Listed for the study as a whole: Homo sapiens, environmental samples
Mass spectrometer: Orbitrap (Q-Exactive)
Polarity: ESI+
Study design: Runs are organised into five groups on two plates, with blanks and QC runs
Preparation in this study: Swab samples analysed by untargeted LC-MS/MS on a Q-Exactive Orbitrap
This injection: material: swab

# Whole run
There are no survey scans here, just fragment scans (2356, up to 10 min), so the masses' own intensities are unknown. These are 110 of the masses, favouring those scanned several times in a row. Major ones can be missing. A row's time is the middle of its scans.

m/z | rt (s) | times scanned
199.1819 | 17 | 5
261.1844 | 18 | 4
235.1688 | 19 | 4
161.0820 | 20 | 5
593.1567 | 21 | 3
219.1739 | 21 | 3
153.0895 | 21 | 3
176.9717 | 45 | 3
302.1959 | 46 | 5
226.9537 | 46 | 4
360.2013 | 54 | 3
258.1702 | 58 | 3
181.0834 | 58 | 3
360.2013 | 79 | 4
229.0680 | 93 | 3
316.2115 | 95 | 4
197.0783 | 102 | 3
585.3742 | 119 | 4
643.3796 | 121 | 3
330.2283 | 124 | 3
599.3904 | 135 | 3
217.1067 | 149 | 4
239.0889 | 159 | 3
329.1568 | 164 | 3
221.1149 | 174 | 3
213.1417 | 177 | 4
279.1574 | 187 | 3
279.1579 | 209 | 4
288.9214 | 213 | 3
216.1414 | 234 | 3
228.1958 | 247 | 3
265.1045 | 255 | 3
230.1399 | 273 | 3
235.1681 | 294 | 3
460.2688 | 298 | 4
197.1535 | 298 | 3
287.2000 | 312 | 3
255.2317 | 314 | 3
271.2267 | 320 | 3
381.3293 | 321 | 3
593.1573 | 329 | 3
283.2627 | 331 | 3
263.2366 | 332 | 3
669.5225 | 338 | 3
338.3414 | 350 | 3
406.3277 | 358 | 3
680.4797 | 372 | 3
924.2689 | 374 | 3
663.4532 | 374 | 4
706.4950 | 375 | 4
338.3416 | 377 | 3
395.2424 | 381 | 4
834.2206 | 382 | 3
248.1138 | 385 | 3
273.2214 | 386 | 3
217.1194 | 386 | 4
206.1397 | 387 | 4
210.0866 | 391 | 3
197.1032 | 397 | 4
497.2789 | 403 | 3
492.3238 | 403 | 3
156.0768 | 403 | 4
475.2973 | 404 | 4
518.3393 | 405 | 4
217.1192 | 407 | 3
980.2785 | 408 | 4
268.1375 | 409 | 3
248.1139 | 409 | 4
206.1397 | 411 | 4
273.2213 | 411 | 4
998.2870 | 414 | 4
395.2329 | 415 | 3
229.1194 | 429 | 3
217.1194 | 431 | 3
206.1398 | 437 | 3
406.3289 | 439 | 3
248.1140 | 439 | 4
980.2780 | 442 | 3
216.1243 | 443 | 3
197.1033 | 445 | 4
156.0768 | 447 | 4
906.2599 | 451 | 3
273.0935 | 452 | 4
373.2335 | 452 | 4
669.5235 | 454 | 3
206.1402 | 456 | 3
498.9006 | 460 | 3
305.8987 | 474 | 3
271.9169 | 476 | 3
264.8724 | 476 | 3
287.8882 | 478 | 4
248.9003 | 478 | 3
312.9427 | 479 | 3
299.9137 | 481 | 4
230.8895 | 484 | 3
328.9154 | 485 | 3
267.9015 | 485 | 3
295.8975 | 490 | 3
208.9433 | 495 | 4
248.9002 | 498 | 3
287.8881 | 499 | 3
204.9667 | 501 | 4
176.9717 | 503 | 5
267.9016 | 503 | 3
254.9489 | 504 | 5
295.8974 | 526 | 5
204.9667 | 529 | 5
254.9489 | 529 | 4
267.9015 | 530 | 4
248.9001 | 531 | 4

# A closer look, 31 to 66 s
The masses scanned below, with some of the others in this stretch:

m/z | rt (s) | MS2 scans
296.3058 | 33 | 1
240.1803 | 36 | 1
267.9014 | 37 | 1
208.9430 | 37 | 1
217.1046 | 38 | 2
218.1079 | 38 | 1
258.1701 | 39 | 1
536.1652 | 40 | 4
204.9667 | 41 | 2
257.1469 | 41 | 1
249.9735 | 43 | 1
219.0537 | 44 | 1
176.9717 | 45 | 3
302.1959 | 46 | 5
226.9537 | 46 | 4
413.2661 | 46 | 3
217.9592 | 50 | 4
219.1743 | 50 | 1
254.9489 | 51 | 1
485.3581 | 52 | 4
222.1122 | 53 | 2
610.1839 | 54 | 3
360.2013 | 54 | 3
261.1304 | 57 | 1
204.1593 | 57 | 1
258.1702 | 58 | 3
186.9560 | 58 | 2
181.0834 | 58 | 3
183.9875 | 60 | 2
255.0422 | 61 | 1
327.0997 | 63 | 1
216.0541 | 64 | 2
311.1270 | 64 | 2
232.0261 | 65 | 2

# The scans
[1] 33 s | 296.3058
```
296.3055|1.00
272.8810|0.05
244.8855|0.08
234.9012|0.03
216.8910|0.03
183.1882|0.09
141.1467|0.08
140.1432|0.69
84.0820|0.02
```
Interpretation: Ion formula C18H38N3+; adduct and structure open. (p = 0.98).
Annotated peaks: 140.1432: C9H18N+; 296.3055: C18H38N3+ (precursor)

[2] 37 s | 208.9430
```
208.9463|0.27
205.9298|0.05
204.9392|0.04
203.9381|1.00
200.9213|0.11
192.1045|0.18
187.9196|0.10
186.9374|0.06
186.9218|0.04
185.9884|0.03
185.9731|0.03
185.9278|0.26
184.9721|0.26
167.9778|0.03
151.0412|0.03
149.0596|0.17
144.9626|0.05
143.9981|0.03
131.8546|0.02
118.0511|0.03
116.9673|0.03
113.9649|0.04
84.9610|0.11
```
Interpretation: Likely inorganic or metal-containing ion. (p = 0.80)

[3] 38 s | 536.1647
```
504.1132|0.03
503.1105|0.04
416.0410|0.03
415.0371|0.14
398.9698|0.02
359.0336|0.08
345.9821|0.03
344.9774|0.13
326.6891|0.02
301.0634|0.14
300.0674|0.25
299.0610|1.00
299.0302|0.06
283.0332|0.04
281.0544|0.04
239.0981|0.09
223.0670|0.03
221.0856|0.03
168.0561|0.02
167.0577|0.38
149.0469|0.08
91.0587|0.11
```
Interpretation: Likely siloxane background ion. (p = 0.95)

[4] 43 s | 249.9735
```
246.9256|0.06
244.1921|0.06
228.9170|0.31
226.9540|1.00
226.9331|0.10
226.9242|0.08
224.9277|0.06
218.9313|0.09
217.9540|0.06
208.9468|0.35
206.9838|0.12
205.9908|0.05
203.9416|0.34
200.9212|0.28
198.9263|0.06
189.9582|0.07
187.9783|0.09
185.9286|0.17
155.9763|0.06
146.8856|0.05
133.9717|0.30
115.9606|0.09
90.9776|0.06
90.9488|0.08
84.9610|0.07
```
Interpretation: Likely inorganic or metal-containing ion. (p = 0.65)

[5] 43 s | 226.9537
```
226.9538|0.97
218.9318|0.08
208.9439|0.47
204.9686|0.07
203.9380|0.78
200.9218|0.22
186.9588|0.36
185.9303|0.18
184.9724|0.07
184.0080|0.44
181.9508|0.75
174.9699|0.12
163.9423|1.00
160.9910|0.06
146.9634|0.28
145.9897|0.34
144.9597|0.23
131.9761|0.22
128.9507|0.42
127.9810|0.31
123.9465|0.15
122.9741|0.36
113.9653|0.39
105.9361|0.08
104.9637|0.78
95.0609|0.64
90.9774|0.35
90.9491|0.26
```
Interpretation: Likely salt cluster ion. (p = 0.80)

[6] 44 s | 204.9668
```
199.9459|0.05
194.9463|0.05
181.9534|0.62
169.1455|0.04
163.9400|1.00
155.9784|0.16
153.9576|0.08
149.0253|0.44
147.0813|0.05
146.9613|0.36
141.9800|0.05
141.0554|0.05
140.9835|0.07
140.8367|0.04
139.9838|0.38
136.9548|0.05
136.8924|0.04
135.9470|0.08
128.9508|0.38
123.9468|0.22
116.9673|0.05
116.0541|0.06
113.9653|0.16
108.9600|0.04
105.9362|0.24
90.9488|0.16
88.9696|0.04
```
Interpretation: Likely inorganic or metal-containing ion. (p = 0.80)

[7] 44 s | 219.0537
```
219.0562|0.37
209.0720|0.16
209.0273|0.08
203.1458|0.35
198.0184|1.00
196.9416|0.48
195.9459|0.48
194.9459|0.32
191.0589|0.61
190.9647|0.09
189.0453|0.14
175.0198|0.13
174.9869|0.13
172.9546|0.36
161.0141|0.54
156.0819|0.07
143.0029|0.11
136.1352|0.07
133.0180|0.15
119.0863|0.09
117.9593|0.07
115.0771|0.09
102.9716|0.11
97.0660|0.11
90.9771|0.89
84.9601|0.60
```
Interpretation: Likely iron adduct ion: FeC5H15N4O2+. A better scan would help confirm this. (p = 0.87)

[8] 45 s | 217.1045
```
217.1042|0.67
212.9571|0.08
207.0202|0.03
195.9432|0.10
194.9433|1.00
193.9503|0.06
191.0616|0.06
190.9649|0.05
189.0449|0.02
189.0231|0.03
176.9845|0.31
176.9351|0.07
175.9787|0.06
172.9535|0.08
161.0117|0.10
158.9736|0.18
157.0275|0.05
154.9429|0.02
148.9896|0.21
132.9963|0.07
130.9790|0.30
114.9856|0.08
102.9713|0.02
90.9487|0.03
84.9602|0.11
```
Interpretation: Likely inorganic or metal-containing ion. A better scan would help confirm this. (p = 0.78)

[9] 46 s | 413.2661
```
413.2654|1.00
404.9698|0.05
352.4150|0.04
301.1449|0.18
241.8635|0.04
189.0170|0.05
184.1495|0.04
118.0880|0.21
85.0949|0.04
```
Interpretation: Best ion formula, uncertain: C24H38NaO4+.

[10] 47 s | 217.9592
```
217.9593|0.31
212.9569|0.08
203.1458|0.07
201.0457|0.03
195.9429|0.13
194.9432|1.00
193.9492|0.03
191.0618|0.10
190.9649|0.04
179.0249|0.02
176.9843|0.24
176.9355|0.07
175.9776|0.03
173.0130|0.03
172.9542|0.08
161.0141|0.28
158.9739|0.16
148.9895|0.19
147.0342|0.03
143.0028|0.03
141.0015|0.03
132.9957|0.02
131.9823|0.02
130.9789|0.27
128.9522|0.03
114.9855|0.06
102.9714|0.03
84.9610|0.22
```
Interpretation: Likely inorganic or metal-containing ion. (p = 0.65)

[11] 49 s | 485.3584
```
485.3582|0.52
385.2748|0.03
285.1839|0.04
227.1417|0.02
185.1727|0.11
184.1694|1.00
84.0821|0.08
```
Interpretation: C26H49N2O6+; most likely C26H48N2O6 as [M+H]+. No structure assigned. A better scan would help confirm this. (p = 0.71).
Annotated peaks: 184.1694: C11H22NO+; 485.3582: C26H49N2O6+ (precursor)
Structure candidates for C26H48N2O6 [M+H]+, most likely first: CC1(C)CC(OC(=O)CCC(=O)OC2CC(C)(C)N(CCO)C(C)(C)C2)CC(C)(C)N1CCO (0.18); CC(O)N1C(C)(C)CC(OC(=O)CCC(=O)OC2CC(C)(C)N(C(C)O)C(C)(C)C2)CC1(C)C (0.04); something else (0.78)

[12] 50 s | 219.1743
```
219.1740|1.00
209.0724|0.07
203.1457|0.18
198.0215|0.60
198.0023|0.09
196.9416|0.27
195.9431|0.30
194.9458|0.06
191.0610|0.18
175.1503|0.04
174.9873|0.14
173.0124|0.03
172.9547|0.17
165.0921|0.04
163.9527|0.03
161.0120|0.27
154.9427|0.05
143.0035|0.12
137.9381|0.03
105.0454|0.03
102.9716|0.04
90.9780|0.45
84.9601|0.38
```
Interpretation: Best ion formula, uncertain: C15H23O+. This spectrum alone may not be enough to confirm it. Much of the strong signal is not assigned to this ion.

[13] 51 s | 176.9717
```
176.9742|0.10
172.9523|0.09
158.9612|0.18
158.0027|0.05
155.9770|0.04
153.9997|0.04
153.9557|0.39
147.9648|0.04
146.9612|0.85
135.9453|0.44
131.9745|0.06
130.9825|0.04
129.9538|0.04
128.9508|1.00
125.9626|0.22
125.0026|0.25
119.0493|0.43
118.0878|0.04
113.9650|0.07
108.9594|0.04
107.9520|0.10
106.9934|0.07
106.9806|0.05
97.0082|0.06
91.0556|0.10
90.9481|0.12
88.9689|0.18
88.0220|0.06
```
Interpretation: Likely inorganic or metal-containing ion. (p = 0.80)

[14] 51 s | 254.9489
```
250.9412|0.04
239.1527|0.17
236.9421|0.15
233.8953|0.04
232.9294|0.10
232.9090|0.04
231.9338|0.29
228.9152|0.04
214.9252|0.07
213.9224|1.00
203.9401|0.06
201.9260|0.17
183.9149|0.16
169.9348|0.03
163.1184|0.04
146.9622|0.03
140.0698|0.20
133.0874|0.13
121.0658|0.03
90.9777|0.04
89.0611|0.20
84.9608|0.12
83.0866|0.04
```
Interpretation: Likely inorganic or metal-containing ion. (p = 0.80)

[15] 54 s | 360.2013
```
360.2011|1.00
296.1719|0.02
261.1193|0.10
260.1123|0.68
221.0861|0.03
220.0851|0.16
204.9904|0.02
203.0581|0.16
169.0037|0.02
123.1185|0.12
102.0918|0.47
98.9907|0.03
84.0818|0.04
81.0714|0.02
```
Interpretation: Best ion formula, uncertain: C17H30NO7+. A better scan would help confirm this. (p = 0.76).
Annotated peaks: 84.0818: C5H10N+; 102.0918: C5H12NO+; 260.1123: C11H18NO6+; 360.2011: C17H30NO7+ (precursor)

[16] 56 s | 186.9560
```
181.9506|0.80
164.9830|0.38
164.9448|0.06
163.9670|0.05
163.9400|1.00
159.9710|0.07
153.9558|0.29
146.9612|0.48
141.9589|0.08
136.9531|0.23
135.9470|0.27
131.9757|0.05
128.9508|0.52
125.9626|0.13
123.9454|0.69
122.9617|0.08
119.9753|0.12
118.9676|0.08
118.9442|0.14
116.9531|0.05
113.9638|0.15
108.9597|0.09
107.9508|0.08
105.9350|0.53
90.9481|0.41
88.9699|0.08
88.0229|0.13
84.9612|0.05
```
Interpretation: Likely inorganic or metal-containing ion. (p = 0.80)

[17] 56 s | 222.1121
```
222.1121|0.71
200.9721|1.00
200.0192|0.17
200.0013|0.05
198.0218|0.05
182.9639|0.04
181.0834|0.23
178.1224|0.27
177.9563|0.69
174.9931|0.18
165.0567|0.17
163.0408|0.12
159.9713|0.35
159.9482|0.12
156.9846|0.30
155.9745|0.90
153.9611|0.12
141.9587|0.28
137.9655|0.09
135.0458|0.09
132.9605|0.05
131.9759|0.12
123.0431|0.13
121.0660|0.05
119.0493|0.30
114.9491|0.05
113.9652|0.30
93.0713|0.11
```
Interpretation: Ion formula C12H16NO3+; adduct and structure open. A better scan would help confirm this. Much of the strong signal is not assigned to this ion.

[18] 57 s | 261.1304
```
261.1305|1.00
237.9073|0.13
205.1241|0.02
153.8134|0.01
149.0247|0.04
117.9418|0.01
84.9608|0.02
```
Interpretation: Ion formula C10H22NaO6+; adduct and structure open. This ion alone may not settle the call.

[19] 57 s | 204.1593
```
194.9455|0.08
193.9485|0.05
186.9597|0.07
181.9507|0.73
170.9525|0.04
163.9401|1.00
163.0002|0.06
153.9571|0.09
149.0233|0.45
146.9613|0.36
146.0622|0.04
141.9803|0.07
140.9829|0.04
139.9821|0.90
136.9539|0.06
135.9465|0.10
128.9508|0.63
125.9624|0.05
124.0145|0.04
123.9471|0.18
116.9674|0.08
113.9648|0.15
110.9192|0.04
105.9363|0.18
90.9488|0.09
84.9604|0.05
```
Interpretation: Best ion formula, uncertain: C10H22NO3+. Much of the strong signal is not assigned to this ion.

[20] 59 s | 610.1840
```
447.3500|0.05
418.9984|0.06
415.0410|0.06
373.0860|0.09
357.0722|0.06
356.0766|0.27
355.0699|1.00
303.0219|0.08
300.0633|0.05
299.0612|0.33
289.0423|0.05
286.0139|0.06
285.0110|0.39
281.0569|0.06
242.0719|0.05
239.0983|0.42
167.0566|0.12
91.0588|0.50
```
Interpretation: Likely siloxane background ion. (p = 0.95)

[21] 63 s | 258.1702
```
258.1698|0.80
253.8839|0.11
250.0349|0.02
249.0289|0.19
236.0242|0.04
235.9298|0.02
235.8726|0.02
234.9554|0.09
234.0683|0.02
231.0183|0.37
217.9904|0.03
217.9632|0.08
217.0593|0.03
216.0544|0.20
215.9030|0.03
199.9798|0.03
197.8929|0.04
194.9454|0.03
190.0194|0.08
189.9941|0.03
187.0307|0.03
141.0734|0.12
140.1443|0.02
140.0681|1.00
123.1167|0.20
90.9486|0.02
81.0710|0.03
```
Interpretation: Ion formula C13H24NO4+; adduct and structure open. A better scan would help confirm this. Much of the strong signal is not assigned to this ion.

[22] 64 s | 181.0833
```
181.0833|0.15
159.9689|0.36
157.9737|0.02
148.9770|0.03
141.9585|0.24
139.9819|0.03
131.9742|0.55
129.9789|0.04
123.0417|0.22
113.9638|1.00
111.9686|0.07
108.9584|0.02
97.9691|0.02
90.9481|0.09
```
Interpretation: Likely inorganic or metal-containing ion. (p = 0.80)

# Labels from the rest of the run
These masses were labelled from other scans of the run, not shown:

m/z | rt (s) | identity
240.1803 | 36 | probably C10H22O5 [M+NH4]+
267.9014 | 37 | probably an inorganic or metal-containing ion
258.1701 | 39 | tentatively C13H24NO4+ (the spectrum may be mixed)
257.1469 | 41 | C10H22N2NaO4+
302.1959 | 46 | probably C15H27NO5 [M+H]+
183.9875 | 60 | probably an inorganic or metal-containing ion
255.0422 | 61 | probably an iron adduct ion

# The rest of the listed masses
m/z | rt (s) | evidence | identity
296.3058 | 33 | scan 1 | C18H38N3+
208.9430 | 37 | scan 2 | probably an inorganic or metal-containing ion
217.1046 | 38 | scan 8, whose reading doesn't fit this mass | unknown
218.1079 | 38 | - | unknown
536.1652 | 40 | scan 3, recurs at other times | probably a siloxane background ion (perhaps background, or a peak's tail)
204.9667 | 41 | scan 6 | probably an inorganic or metal-containing ion
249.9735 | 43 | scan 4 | probably an inorganic or metal-containing ion
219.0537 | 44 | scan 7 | probably an iron adduct ion
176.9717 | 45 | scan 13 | probably an inorganic or metal-containing ion
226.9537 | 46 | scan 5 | probably a salt cluster ion
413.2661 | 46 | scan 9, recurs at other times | tentatively C24H38NaO4+ (perhaps background, or a peak's tail)
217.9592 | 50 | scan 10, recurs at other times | probably an inorganic or metal-containing ion (perhaps background, or a peak's tail)
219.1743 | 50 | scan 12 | tentatively C15H23O+ (the spectrum may be mixed)
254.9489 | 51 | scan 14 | probably an inorganic or metal-containing ion
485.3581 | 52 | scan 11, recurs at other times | probably C26H48N2O6 [M+H]+ (perhaps background, or a peak's tail)
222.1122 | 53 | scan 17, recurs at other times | probably C12H16NO3+ (the spectrum may be mixed) (perhaps background, or a peak's tail)
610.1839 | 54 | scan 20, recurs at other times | probably a siloxane background ion (perhaps background, or a peak's tail)
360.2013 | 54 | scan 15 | tentatively C17H30NO7+
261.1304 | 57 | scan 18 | probably C10H22NaO6+
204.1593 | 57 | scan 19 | tentatively C10H22NO3+ (the spectrum may be mixed)
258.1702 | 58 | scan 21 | probably C13H24NO4+ (the spectrum may be mixed)
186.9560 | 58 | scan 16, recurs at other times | probably an inorganic or metal-containing ion (perhaps background, or a peak's tail)
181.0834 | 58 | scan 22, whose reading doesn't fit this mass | unknown
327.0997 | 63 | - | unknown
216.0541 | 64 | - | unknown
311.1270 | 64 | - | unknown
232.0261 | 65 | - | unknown